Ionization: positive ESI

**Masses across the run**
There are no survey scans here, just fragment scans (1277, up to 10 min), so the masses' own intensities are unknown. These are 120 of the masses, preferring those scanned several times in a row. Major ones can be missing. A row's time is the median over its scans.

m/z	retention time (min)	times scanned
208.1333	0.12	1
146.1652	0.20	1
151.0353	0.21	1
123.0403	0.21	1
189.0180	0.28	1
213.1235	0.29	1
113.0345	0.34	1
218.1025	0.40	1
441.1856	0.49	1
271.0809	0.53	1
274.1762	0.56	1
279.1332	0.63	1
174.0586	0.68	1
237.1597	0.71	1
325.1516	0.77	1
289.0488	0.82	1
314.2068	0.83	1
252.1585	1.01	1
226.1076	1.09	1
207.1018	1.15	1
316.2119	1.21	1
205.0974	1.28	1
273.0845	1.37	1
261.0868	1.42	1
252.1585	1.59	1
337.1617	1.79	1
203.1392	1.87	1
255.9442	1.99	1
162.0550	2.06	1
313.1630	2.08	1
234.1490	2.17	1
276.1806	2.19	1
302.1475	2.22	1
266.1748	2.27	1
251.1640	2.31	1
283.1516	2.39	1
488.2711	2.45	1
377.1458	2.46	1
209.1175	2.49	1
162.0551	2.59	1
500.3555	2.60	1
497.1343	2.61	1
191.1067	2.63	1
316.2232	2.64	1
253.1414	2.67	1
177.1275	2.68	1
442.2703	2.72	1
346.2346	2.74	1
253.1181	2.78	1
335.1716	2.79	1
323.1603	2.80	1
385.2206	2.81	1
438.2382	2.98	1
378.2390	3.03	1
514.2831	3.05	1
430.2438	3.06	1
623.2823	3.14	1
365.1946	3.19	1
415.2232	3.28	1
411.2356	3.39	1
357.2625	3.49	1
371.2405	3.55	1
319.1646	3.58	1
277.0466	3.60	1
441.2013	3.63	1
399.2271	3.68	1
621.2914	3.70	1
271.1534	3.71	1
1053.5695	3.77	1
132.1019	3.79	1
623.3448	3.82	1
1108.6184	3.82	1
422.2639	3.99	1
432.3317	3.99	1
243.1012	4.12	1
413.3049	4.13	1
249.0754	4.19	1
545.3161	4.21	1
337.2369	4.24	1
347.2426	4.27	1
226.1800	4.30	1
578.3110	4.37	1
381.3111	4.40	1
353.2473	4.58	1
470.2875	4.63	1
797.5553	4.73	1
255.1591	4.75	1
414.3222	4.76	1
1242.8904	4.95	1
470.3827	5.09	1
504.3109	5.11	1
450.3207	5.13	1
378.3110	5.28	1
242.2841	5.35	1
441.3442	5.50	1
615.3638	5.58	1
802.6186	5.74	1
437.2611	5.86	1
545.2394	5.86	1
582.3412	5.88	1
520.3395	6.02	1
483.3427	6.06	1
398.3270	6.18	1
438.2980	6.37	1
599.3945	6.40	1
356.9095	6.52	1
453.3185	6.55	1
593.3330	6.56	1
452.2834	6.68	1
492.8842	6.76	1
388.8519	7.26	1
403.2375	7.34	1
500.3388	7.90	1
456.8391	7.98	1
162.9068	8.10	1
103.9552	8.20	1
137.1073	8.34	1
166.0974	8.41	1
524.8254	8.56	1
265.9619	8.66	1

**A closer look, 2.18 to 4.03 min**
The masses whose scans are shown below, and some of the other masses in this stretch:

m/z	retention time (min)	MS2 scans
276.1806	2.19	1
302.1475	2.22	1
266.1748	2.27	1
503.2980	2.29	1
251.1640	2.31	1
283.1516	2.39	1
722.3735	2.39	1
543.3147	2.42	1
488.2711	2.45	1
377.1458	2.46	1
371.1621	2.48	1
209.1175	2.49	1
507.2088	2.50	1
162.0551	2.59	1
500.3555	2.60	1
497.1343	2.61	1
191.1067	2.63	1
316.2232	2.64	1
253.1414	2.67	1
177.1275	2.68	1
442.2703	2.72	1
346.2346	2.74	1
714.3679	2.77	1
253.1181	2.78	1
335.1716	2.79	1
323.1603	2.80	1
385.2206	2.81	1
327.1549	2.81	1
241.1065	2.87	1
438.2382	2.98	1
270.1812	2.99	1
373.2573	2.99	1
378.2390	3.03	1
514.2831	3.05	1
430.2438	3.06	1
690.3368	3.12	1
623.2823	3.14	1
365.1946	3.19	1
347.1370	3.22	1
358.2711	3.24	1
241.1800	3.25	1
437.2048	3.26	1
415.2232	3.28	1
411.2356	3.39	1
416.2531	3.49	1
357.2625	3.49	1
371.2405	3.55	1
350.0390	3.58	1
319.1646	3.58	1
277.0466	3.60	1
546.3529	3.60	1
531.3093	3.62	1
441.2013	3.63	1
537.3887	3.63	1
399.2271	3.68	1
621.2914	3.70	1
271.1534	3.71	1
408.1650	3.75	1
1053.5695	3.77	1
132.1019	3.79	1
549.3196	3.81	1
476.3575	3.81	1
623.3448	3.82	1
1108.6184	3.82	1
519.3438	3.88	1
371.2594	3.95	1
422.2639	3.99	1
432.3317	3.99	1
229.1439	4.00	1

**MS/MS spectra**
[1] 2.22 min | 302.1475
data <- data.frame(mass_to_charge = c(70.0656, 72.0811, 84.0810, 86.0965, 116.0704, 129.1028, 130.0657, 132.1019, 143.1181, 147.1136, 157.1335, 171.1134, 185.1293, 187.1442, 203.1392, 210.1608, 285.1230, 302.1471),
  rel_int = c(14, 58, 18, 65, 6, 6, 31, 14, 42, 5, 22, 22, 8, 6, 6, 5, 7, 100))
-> Low-mass fragments fit 143.1181 C7H15N2O+, 130.0657 C9H8N+, 129.1028 C6H13N2O+, 116.0704 C5H10NO2+, 86.0965 C5H12N+, 84.0810 C5H10N+, 72.0811 C4H10N+, 70.0656 C4H8N+. Possible markers: 130.0657 (indole methylene), 86.0965 (leucine or isoleucine immonium), 84.0810 (lysine or pipecolate immonium). Formula candidates: C14H21N3NaO3+ 0.11; C14H19F3N3O+ 0.10.

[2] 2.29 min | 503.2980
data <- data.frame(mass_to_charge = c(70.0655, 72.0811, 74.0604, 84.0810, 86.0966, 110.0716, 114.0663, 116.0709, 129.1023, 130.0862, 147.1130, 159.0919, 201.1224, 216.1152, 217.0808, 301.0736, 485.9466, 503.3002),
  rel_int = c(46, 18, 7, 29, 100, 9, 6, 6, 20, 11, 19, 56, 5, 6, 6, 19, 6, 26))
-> Low-mass fragments fit 159.0919 C10H11N2+, 147.1130 C6H15N2O2+, 116.0709 C5H10NO2+, 86.0966 C5H12N+, 84.0810 C5H10N+, 74.0604 C3H8NO+, 72.0811 C4H10N+, 70.0655 C4H8N+. Possible markers: 159.0919 (tryptophan immonium), 86.0966 (leucine or isoleucine immonium), 84.0810 (lysine or pipecolate immonium).

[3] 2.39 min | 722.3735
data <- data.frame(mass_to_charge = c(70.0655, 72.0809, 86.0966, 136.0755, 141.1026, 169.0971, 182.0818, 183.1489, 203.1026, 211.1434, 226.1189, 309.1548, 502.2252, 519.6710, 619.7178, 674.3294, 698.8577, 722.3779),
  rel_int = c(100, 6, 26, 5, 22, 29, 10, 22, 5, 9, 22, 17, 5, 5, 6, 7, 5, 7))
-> Likely formula C33H51N7O11 ([M+H]+, ion C33H52N7O11+).
Chance of each structure for C33H51N7O11 [M+H]+:
- CC(C)CC(N)C(=O)N1CCCC1C(=O)NC(C)C(=O)NCC(=O)NC(C(=O)NC(C(=O)NC(Cc1ccc(O)cc1)C(=O)O)C(C)O)C(C)O (in silico), p=0.16
- not listed, p=0.84
Annotated peaks:
- 70.0655: C4H8N+
- 72.0809: C4H10N+
- 86.0966: C5H12N+
- 136.0755: C8H10NO+
- 141.1026: C7H13N2O+
- 169.0971: C8H13N2O2+
- 182.0818: C9H12NO3+
- 183.1489: C10H19N2O+
- 203.1026: C8H15N2O4+
- 211.1434: C11H19N2O2+
- 226.1189: C10H16N3O3+
- 722.3779: C33H52N7O11+ precursor

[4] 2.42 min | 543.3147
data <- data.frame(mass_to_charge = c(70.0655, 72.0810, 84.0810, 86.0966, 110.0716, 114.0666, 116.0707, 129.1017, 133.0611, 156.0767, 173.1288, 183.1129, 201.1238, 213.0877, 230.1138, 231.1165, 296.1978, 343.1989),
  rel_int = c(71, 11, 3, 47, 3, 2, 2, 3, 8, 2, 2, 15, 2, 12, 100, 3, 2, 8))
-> Likely formula C24H42N6O8 ([M+H]+, ion C24H43N6O8+).
Annotated peaks:
- 70.0655: C4H8N+
- 72.0810: C4H10N+
- 86.0966: C5H12N+
- 133.0611: C4H9N2O3+
- 183.1129: C9H15N2O2+
- 230.1138: C9H16N3O4+

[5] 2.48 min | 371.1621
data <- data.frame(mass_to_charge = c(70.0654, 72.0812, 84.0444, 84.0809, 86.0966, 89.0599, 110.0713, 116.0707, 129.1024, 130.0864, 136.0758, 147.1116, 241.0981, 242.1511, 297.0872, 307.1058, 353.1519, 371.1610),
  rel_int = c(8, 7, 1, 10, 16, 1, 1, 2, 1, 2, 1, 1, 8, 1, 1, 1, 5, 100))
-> Neutral losses: H2O to 353.1519. Low-mass fragments fit 136.0758 C8H10NO+, 130.0864 C6H12NO2+, 129.1024 C6H13N2O+, 116.0707 C5H10NO2+, 89.0599 C4H9O2+, 86.0966 C5H12N+, 84.0809 C5H10N+, 84.0444 C4H6NO+, 72.0812 C4H10N+, 70.0654 C4H8N+. Possible markers: 86.0966 (leucine or isoleucine immonium), 84.0809 (lysine or pipecolate immonium), 70.0654 (proline immonium).

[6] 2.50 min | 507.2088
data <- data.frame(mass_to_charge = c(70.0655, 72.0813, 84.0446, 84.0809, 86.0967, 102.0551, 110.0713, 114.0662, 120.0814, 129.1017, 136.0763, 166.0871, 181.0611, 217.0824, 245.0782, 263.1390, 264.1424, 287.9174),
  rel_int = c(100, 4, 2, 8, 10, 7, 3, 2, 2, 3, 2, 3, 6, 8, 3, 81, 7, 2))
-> Composition C23H31N4O9+; not identified further. Likely class: Polypeptides.
Annotated peaks:
- 70.0655: C4H8N+
- 84.0809: C5H10N+
- 86.0967: C5H12N+
- 102.0551: C4H8NO2+
- 181.0611: C8H9N2O3+
- 217.0824: C8H13N2O5+
- 263.1390: C14H19N2O3+

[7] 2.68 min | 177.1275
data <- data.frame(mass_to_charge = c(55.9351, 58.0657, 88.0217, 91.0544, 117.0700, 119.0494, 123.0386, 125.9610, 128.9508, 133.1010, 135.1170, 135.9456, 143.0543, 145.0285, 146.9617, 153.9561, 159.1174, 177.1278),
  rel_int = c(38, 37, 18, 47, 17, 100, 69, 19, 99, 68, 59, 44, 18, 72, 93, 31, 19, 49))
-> Composition C12H17O+; not identified further. Some main peaks are unassigned, so the spectrum may be mixed.

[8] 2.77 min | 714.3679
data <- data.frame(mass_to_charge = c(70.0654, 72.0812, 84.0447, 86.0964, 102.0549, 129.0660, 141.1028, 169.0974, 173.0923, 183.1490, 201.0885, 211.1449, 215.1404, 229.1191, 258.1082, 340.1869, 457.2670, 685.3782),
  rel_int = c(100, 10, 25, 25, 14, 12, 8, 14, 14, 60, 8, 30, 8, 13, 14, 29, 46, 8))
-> Likely formula C31H51N7O12 ([M+H]+, ion C31H52N7O12+). Likely class: Carboxylic acids and derivatives.
Annotated peaks:
- 70.0654: C4H8N+
- 72.0812: C4H10N+
- 84.0447: C4H6NO+
- 86.0964: C5H12N+
- 102.0549: C4H8NO2+
- 129.0660: C5H9N2O2+
- 141.1028: C7H13N2O+
- 169.0974: C8H13N2O2+
- 173.0923: C7H13N2O3+
- 183.1490: C10H19N2O+
- 201.0885: C9H9N6+
- 211.1449: C11H19N2O2+
- 258.1082: C10H16N3O5+

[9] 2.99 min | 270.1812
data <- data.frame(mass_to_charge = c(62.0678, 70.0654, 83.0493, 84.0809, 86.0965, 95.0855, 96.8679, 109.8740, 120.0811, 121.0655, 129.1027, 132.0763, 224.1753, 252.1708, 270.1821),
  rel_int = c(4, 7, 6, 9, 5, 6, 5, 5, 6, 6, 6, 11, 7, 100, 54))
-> Likely formula C13H23N3O3 ([M+H]+, ion C13H24N3O3+).
Annotated peaks:
- 70.0654: C4H8N+
- 83.0493: C5H7O+ loss of C8H17N3O2
- 84.0809: C5H10N+ loss of C8H14N2O3
- 86.0965: C5H12N+ loss of C8H12N2O3
- 95.0855: C7H11+ loss of C6H13N3O3
- 120.0811: C8H10N+ loss of C5H14N2O3
- 121.0655: C8H9O+ loss of C5H15N3O2
- 129.1027: C6H13N2O+ loss of C7H11NO2
- 132.0763: C4H10N3O2+ loss of C9H14O
- 224.1753: C12H22N3O+ loss of CH2O2
- 252.1708: C13H22N3O2+ loss of H2O
- 270.1821: C13H24N3O3+ precursor

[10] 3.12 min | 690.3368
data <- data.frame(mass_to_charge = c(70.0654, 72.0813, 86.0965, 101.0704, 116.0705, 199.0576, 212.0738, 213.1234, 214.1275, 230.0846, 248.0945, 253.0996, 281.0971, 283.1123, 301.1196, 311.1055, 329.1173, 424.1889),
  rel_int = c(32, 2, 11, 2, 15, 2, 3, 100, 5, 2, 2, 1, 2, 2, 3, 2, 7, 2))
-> Composition C30H52N5O11S+; not identified further.
Annotated peaks:
- 70.0654: C4H8N+
- 86.0965: C5H12N+
- 116.0705: C5H10NO2+
- 213.1234: C10H17N2O3+

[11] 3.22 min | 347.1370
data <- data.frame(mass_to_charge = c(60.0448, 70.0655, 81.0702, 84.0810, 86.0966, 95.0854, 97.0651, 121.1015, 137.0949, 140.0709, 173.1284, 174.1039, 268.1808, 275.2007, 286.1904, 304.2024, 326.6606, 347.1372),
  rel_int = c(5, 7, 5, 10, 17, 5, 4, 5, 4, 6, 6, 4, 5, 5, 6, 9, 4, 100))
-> Low-mass fragments fit 140.0709 C7H10NO2+, 121.1015 C9H13+, 97.0651 C6H9O+, 95.0854 C7H11+, 86.0966 C5H12N+, 84.0810 C5H10N+, 81.0702 C6H9+, 70.0655 C4H8N+, 60.0448 C2H6NO+. Possible markers: 86.0966 (leucine or isoleucine immonium), 84.0810 (lysine or pipecolate immonium), 70.0655 (proline immonium).

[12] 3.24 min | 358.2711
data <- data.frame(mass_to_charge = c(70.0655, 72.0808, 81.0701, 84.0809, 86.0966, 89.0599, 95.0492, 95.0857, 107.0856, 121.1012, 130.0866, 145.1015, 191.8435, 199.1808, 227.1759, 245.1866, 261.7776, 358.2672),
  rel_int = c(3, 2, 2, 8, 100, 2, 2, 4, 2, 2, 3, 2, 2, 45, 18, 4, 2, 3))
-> Likely formula C18H35N3O4 ([M+H]+, ion C18H36N3O4+).
Chance of each structure for C18H35N3O4 [M+H]+:
- Leu-leu-leu, CC(C)CC(N)C(=O)NC(CC(C)C)C(=O)NC(CC(C)C)C(=O)O, p=0.15
- Ile-Ile-Ile, CCC(C)C(N)C(=O)NC(C(=O)NC(C(=O)O)C(C)CC)C(C)CC, p=0.04
- not listed, p=0.81
Annotated peaks:
- 84.0809: C5H10N+
- 86.0966: C5H12N+
- 199.1808: C11H23N2O+ loss of C7H13NO3
- 227.1759: C12H23N2O2+ loss of C6H13NO2
- 245.1866: C12H25N2O3+ loss of C6H11NO
- 358.2672: C18H36N3O4+ precursor

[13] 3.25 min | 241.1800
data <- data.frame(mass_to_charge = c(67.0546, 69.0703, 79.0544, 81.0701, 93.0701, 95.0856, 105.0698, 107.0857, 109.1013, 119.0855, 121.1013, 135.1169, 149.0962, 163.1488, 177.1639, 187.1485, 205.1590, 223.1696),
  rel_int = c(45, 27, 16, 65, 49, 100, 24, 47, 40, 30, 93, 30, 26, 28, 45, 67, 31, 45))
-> Composition C14H25O3+; not identified further.
Annotated peaks:
- 67.0546: C5H7+ loss of C9H18O3
- 69.0703: C5H9+ loss of C9H16O3
- 79.0544: C6H7+ loss of C8H18O3
- 81.0701: C6H9+ loss of C8H16O3
- 93.0701: C7H9+ loss of C7H16O3
- 95.0856: C7H11+ loss of C7H14O3
- 105.0698: C8H9+
- 107.0857: C8H11+ loss of C6H14O3
- 109.1013: C8H13+ loss of C6H12O3
- 119.0855: C9H11+
- 121.1013: C9H13+ loss of C5H12O3
- 135.1169: C10H15+ loss of C4H10O3
- 163.1488: C12H19+ loss of C2H6O3
- 177.1639: C13H21+ loss of CH2O2 + H2O
- 187.1485: C14H19+ loss of 3 H2O
- 205.1590: C14H21O+ loss of 2 H2O
- 223.1696: C14H23O2+ loss of H2O

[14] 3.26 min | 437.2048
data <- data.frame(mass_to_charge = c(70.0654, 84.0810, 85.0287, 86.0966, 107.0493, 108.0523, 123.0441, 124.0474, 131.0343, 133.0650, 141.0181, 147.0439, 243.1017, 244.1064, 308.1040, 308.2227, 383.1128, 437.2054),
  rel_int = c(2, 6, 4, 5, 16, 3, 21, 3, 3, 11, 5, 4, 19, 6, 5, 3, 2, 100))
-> Likely formula C23H30N2O5 ([M+Na]+, ion C23H30N2NaO5+). Likely class: Phenols. This ion alone may not settle the call.
Annotated peaks:
- 70.0654: C4H8N+
- 84.0810: C5H10N+
- 85.0287: C4H5O2+
- 86.0966: C5H12N+
- 107.0493: C7H7O+
- 123.0441: C7H7O2+
- 131.0343: C5H7O4+
- 133.0650: C9H9O+
- 141.0181: C6H5O4+
- 147.0439: C9H7O2+
- 243.1017: C15H15O3+ loss of C8H15N2NaO2
- 437.2054: C23H30N2NaO5+ precursor

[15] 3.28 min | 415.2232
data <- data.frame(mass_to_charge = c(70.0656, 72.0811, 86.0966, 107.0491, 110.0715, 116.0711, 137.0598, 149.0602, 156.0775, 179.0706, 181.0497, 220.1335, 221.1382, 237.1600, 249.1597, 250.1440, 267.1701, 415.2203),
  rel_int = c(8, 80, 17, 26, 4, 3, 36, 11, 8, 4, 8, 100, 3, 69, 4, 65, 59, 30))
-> Elutes with scan 14, and together they fit one molecule, C23H30N2O5, as [M+Na]+ there and [M+H]+ here. The ion is then C23H31N2O5+.
Chance of each structure for C23H30N2O5 [M+H]+:
- COc1cc(CCC(=O)NCCCCNC(=O)CCc2ccc(O)cc2)ccc1O (in silico), p=0.21
- not listed, p=0.79
Annotated peaks:
- 70.0656: C4H8N+
- 72.0811: C4H10N+
- 86.0966: C5H12N+
- 107.0491: C7H7O+
- 137.0598: C8H9O2+
- 149.0602: C9H9O2+
- 179.0706: C10H11O3+
- 181.0497: C9H9O4+
- 220.1335: C13H18NO2+ loss of C10H13NO3
- 237.1600: C13H21N2O2+ loss of C10H10O3
- 250.1440: C14H20NO3+ loss of C9H11NO2
- 267.1701: C14H23N2O3+ loss of C9H8O2
- 415.2203: C23H31N2O5+ precursor

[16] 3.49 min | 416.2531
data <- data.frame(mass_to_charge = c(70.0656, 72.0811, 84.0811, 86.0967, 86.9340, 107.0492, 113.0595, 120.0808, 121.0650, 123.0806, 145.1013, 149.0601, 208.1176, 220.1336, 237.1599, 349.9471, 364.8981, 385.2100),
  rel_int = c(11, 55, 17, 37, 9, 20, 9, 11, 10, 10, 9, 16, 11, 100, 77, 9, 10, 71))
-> Neutral losses: CH5N to 385.2100. Low-mass fragments fit 145.1013 C11H13+, 123.0806 C8H11O+, 121.0650 C8H9O+, 120.0808 C8H10N+, 107.0492 C7H7O+, 86.0967 C5H12N+, 84.0811 C5H10N+, 72.0811 C4H10N+, 70.0656 C4H8N+. Possible markers: 86.0967 (leucine or isoleucine immonium), 84.0811 (lysine or pipecolate immonium).

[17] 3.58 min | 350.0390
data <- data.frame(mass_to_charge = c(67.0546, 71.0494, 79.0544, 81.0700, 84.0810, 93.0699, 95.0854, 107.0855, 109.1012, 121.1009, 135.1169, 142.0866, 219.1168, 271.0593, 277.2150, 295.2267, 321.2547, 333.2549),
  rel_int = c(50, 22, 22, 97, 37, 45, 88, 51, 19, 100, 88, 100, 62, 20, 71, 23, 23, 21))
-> Low-mass fragments fit 142.0866 C7H12NO2+, 135.1169 C10H15+, 121.1009 C9H13+, 109.1012 C8H13+, 107.0855 C8H11+, 95.0854 C7H11+, 93.0699 C7H9+, 84.0810 C5H10N+, 81.0700 C6H9+, 79.0544 C6H7+, 71.0494 C4H7O+, 67.0546 C5H7+. Possible markers: 84.0810 (lysine or pipecolate immonium).

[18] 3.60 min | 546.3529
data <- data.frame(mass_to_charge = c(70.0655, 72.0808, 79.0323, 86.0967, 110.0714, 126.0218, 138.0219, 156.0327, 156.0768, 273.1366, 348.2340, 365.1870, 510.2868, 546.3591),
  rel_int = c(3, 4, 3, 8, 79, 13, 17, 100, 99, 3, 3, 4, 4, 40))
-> Likely formula C30H47N3O6 ([M+H]+, ion C30H48N3O6+). Likely class: Steroids and steroid derivatives.
Chance of each structure for C30H47N3O6 [M+H]+:
- CC(CCC(=O)O)C1CCC2C3C(O)CC4CC(NC(Cc5cnc[nH]5)C(=O)O)CCC4(C)C3CC(O)C12C, p=0.11
- His-CA, CC(CCC(=O)NC(Cc1cnc[nH]1)C(=O)O)C1CCC2C3C(O)CC4CC(O)CCC4(C)C3CC(O)C12C, p=0.04
- CC(CCC(=O)c1ncc(CC(N)C(=O)O)[nH]1)C1CCC2C3C(O)CC4CC(O)CCC4(C)C3CC(O)C12C, p=0.04
- not listed, p=0.81
Annotated peaks:
- 86.0967: C5H12N+
- 110.0714: C5H8N3+
- 156.0768: C6H10N3O2+
- 546.3591: C30H48N3O6+ precursor

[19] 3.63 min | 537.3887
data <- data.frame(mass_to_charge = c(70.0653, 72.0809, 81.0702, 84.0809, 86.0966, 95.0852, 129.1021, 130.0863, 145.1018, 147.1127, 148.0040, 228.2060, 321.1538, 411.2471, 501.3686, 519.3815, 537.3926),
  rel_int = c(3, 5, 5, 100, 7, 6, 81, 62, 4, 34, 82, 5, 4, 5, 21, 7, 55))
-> Likely formula C30H52N2O6 ([M+H]+, ion C30H53N2O6+). Likely class: Steroids and steroid derivatives.
Chance of each structure for C30H52N2O6 [M+H]+:
- Lys-bMCA, CC(CCC(=O)NC(CCCCN)C(=O)O)C1CCC2C3C(O)C(O)C4CC(O)CCC4(C)C3CCC12C (in silico), p=0.07
- Lys-CA, CC(CCC(=O)NC(CCCCN)C(=O)O)C1CCC2C3C(O)CC4CC(O)CCC4(C)C3CC(O)C12C, p=0.05
- not listed, p=0.88
Annotated peaks:
- 72.0809: C4H10N+
- 81.0702: C6H9+
- 84.0809: C5H10N+
- 86.0966: C5H12N+
- 95.0852: C7H11+
- 129.1021: C6H13N2O+
- 130.0863: C6H12NO2+
- 145.1018: C11H13+
- 147.1127: C6H15N2O2+
- 411.2471: C21H35N2O6+ loss of C9H18
- 501.3686: C30H49N2O4+ loss of 2 H2O
- 519.3815: C30H51N2O5+ loss of H2O
- 537.3926: C30H53N2O6+ precursor

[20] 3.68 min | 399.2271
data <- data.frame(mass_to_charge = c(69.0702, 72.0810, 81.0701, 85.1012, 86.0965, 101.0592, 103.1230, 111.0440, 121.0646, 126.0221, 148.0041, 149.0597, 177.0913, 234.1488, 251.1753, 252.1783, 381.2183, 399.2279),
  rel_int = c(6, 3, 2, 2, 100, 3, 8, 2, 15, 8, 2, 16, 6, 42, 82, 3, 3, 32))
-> Likely formula C23H30N2O4 ([M+H]+, ion C23H31N2O4+). Likely class: Phenols.
Annotated peaks:
- 69.0702: C5H9+
- 86.0965: C5H12N+
- 103.1230: C5H15N2+
- 121.0646: C8H9O+
- 149.0597: C9H9O2+
- 177.0913: C11H13O2+
- 234.1488: C14H20NO2+ loss of C9H11NO2
- 251.1753: C14H23N2O2+ loss of C9H8O2
- 399.2279: C23H31N2O4+ precursor

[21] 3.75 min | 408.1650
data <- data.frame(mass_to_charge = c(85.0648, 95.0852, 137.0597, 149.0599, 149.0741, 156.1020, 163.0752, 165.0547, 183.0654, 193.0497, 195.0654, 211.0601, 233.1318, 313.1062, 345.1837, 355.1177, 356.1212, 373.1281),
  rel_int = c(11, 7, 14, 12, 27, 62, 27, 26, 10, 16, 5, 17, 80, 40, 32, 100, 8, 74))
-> Composition C20H26NO8+; not identified further.
Annotated peaks:
- 85.0648: C5H9O+
- 95.0852: C7H11+
- 137.0597: C8H9O2+
- 149.0599: C9H9O2+
- 156.1020: C8H14NO2+
- 163.0752: C10H11O2+
- 165.0547: C9H9O3+
- 183.0654: C9H11O4+
- 193.0497: C10H9O4+
- 195.0654: C10H11O4+
- 211.0601: C10H11O5+ loss of C10H15NO3
- 233.1318: C18H17+
- 313.1062: C18H17O5+
- 355.1177: C20H19O6+ loss of 2 H2O + NH3
- 373.1281: C20H21O7+ loss of H2O + NH3

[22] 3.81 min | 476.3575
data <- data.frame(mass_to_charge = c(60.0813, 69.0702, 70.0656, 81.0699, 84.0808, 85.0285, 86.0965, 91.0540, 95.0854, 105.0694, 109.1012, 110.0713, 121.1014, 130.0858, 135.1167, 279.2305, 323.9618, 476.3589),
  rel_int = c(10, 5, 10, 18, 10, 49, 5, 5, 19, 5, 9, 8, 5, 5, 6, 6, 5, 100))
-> A weak lead: CAR 18:0;O3, C25H49NO7, [M+H]+.
Annotated peaks:
- 60.0813: C3H10N+
- 69.0702: C5H9+
- 70.0656: C4H8N+
- 81.0699: C6H9+
- 84.0808: C5H10N+
- 85.0285: C4H5O2+
- 86.0965: C5H12N+
- 91.0540: C7H7+
- 95.0854: C7H11+
- 105.0694: C8H9+
- 109.1012: C8H13+
- 121.1014: C9H13+
- 130.0858: C6H12NO2+
- 135.1167: C10H15+
- 476.3589: C25H50NO7+ precursor

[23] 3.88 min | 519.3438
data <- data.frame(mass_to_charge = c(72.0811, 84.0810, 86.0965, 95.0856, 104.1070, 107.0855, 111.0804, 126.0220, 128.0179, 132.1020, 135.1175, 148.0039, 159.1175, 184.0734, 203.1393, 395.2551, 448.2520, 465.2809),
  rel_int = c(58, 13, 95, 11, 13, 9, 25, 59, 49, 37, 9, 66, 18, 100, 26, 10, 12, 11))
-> Low-mass fragments fit 159.1175 C12H15+, 135.1175 C10H15+, 132.1020 C6H14NO2+, 107.0855 C8H11+, 104.1070 C5H14NO+, 95.0856 C7H11+, 86.0965 C5H12N+, 84.0810 C5H10N+, 72.0811 C4H10N+.

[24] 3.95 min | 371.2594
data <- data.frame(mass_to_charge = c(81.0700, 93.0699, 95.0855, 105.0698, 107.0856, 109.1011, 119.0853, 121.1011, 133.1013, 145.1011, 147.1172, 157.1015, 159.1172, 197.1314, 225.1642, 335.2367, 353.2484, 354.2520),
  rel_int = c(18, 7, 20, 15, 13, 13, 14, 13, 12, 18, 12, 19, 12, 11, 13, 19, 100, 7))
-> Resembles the [M+H-H2O]+ spectrum of Deoxycholic acid (CC(CCC(=O)O)C1CCC2C3CCC4CC(O)CCC4(C)C3CC(O)C12C, m/z 375.2894); the precursor differs by -H4. That gives C24H35O3+. The link is tentative.
Annotated peaks:
- 81.0700: C6H9+
- 93.0699: C7H9+
- 95.0855: C7H11+
- 105.0698: C8H9+
- 107.0856: C8H11+
- 109.1011: C8H13+
- 119.0853: C9H11+
- 121.1011: C9H13+
- 133.1013: C10H13+
- 145.1011: C11H13+
- 147.1172: C11H15+
- 157.1015: C12H13+
- 159.1172: C12H15+
- 335.2367: C24H31O+ loss of 2 H2O
- 353.2484: C24H33O2+ loss of H2O

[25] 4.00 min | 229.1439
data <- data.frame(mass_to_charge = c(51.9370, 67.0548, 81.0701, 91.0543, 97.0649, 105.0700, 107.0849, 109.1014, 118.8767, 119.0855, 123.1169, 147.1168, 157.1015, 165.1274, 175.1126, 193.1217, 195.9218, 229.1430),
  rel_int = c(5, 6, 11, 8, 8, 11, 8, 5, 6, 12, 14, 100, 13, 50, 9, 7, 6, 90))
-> Likely the lipid FA 12:2;O2 (C12H20O4, [M+H]+).
Annotated peaks:
- 67.0548: C5H7+ loss of C7H14O4
- 81.0701: C6H9+ loss of C6H12O4
- 91.0543: C7H7+
- 97.0649: C6H9O+ loss of C6H12O3
- 105.0700: C8H9+
- 107.0849: C8H11+ loss of C4H10O4
- 109.1014: C8H13+ loss of C4H8O4
- 119.0855: C9H11+
- 123.1169: C9H15+ loss of C3H6O4
- 147.1168: C11H15+
- 157.1015: C12H13+
- 165.1274: C11H17O+ loss of CH2O2 + H2O
- 175.1126: C12H15O+ loss of 3 H2O
- 193.1217: C12H17O2+ loss of 2 H2O
- 229.1430: C12H21O4+ precursor

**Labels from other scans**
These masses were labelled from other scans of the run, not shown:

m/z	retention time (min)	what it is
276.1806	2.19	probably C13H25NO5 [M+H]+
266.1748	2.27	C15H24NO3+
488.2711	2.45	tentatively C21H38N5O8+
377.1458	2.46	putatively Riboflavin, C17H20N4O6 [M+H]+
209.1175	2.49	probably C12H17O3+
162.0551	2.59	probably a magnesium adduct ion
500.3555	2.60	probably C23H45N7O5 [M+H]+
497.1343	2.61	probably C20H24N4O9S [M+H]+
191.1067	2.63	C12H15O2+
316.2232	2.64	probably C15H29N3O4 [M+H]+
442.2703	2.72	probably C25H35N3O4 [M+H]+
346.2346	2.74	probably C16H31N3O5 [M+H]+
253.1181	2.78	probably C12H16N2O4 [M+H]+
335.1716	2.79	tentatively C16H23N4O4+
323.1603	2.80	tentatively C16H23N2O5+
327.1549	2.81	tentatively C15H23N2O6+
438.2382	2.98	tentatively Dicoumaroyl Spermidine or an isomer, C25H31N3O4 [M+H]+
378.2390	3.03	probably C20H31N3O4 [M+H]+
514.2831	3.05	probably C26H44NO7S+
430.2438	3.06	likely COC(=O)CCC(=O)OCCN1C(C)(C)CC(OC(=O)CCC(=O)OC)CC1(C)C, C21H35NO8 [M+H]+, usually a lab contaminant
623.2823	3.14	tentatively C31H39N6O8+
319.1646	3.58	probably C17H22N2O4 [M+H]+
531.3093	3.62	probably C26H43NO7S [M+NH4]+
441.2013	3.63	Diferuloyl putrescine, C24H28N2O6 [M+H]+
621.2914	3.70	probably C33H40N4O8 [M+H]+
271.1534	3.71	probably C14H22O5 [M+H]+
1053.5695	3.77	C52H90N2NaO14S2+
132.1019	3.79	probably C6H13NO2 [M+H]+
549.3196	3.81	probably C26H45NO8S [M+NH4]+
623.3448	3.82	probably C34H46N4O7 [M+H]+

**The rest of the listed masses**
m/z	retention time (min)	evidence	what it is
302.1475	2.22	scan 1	unknown
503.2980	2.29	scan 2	unknown
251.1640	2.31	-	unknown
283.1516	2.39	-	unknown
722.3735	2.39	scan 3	probably C33H51N7O11 [M+H]+
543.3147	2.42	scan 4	probably C24H42N6O8 [M+H]+
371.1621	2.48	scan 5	unknown
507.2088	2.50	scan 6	C23H31N4O9+
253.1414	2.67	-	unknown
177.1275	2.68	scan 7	probably C12H17O+ (the spectrum may be mixed)
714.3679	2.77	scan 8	probably C31H51N7O12 [M+H]+
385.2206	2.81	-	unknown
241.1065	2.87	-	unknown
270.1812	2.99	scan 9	probably C13H23N3O3 [M+H]+
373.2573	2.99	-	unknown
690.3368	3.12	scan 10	C30H52N5O11S+
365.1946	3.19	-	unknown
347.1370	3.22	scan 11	unknown
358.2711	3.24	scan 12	probably C18H35N3O4 [M+H]+
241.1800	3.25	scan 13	C14H25O3+
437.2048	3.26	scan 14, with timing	probably [M+Na]+ of the molecule that gives 415.2232 (C23H30N2O5)
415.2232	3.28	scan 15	probably C23H30N2O5 [M+H]+
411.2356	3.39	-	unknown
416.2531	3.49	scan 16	unknown
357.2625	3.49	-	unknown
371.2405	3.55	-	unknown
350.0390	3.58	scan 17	unknown
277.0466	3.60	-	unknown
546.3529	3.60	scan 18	probably C30H47N3O6 [M+H]+
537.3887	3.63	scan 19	probably C30H52N2O6 [M+H]+
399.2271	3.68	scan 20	probably C23H30N2O4 [M+H]+
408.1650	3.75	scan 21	C20H26NO8+
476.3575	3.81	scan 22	tentatively CAR 18:0;O3, C25H49NO7 [M+H]+
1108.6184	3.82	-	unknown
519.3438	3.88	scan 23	unknown
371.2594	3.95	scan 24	C24H35O3+
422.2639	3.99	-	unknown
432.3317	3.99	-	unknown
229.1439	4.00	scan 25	likely FA 12:2;O2, C12H20O4 [M+H]+

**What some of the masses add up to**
- At 3.28 min, 2 masses probably come from one molecule, C23H30N2O5: 415.2232 [M+H]+ and 437.2048 [M+Na]+.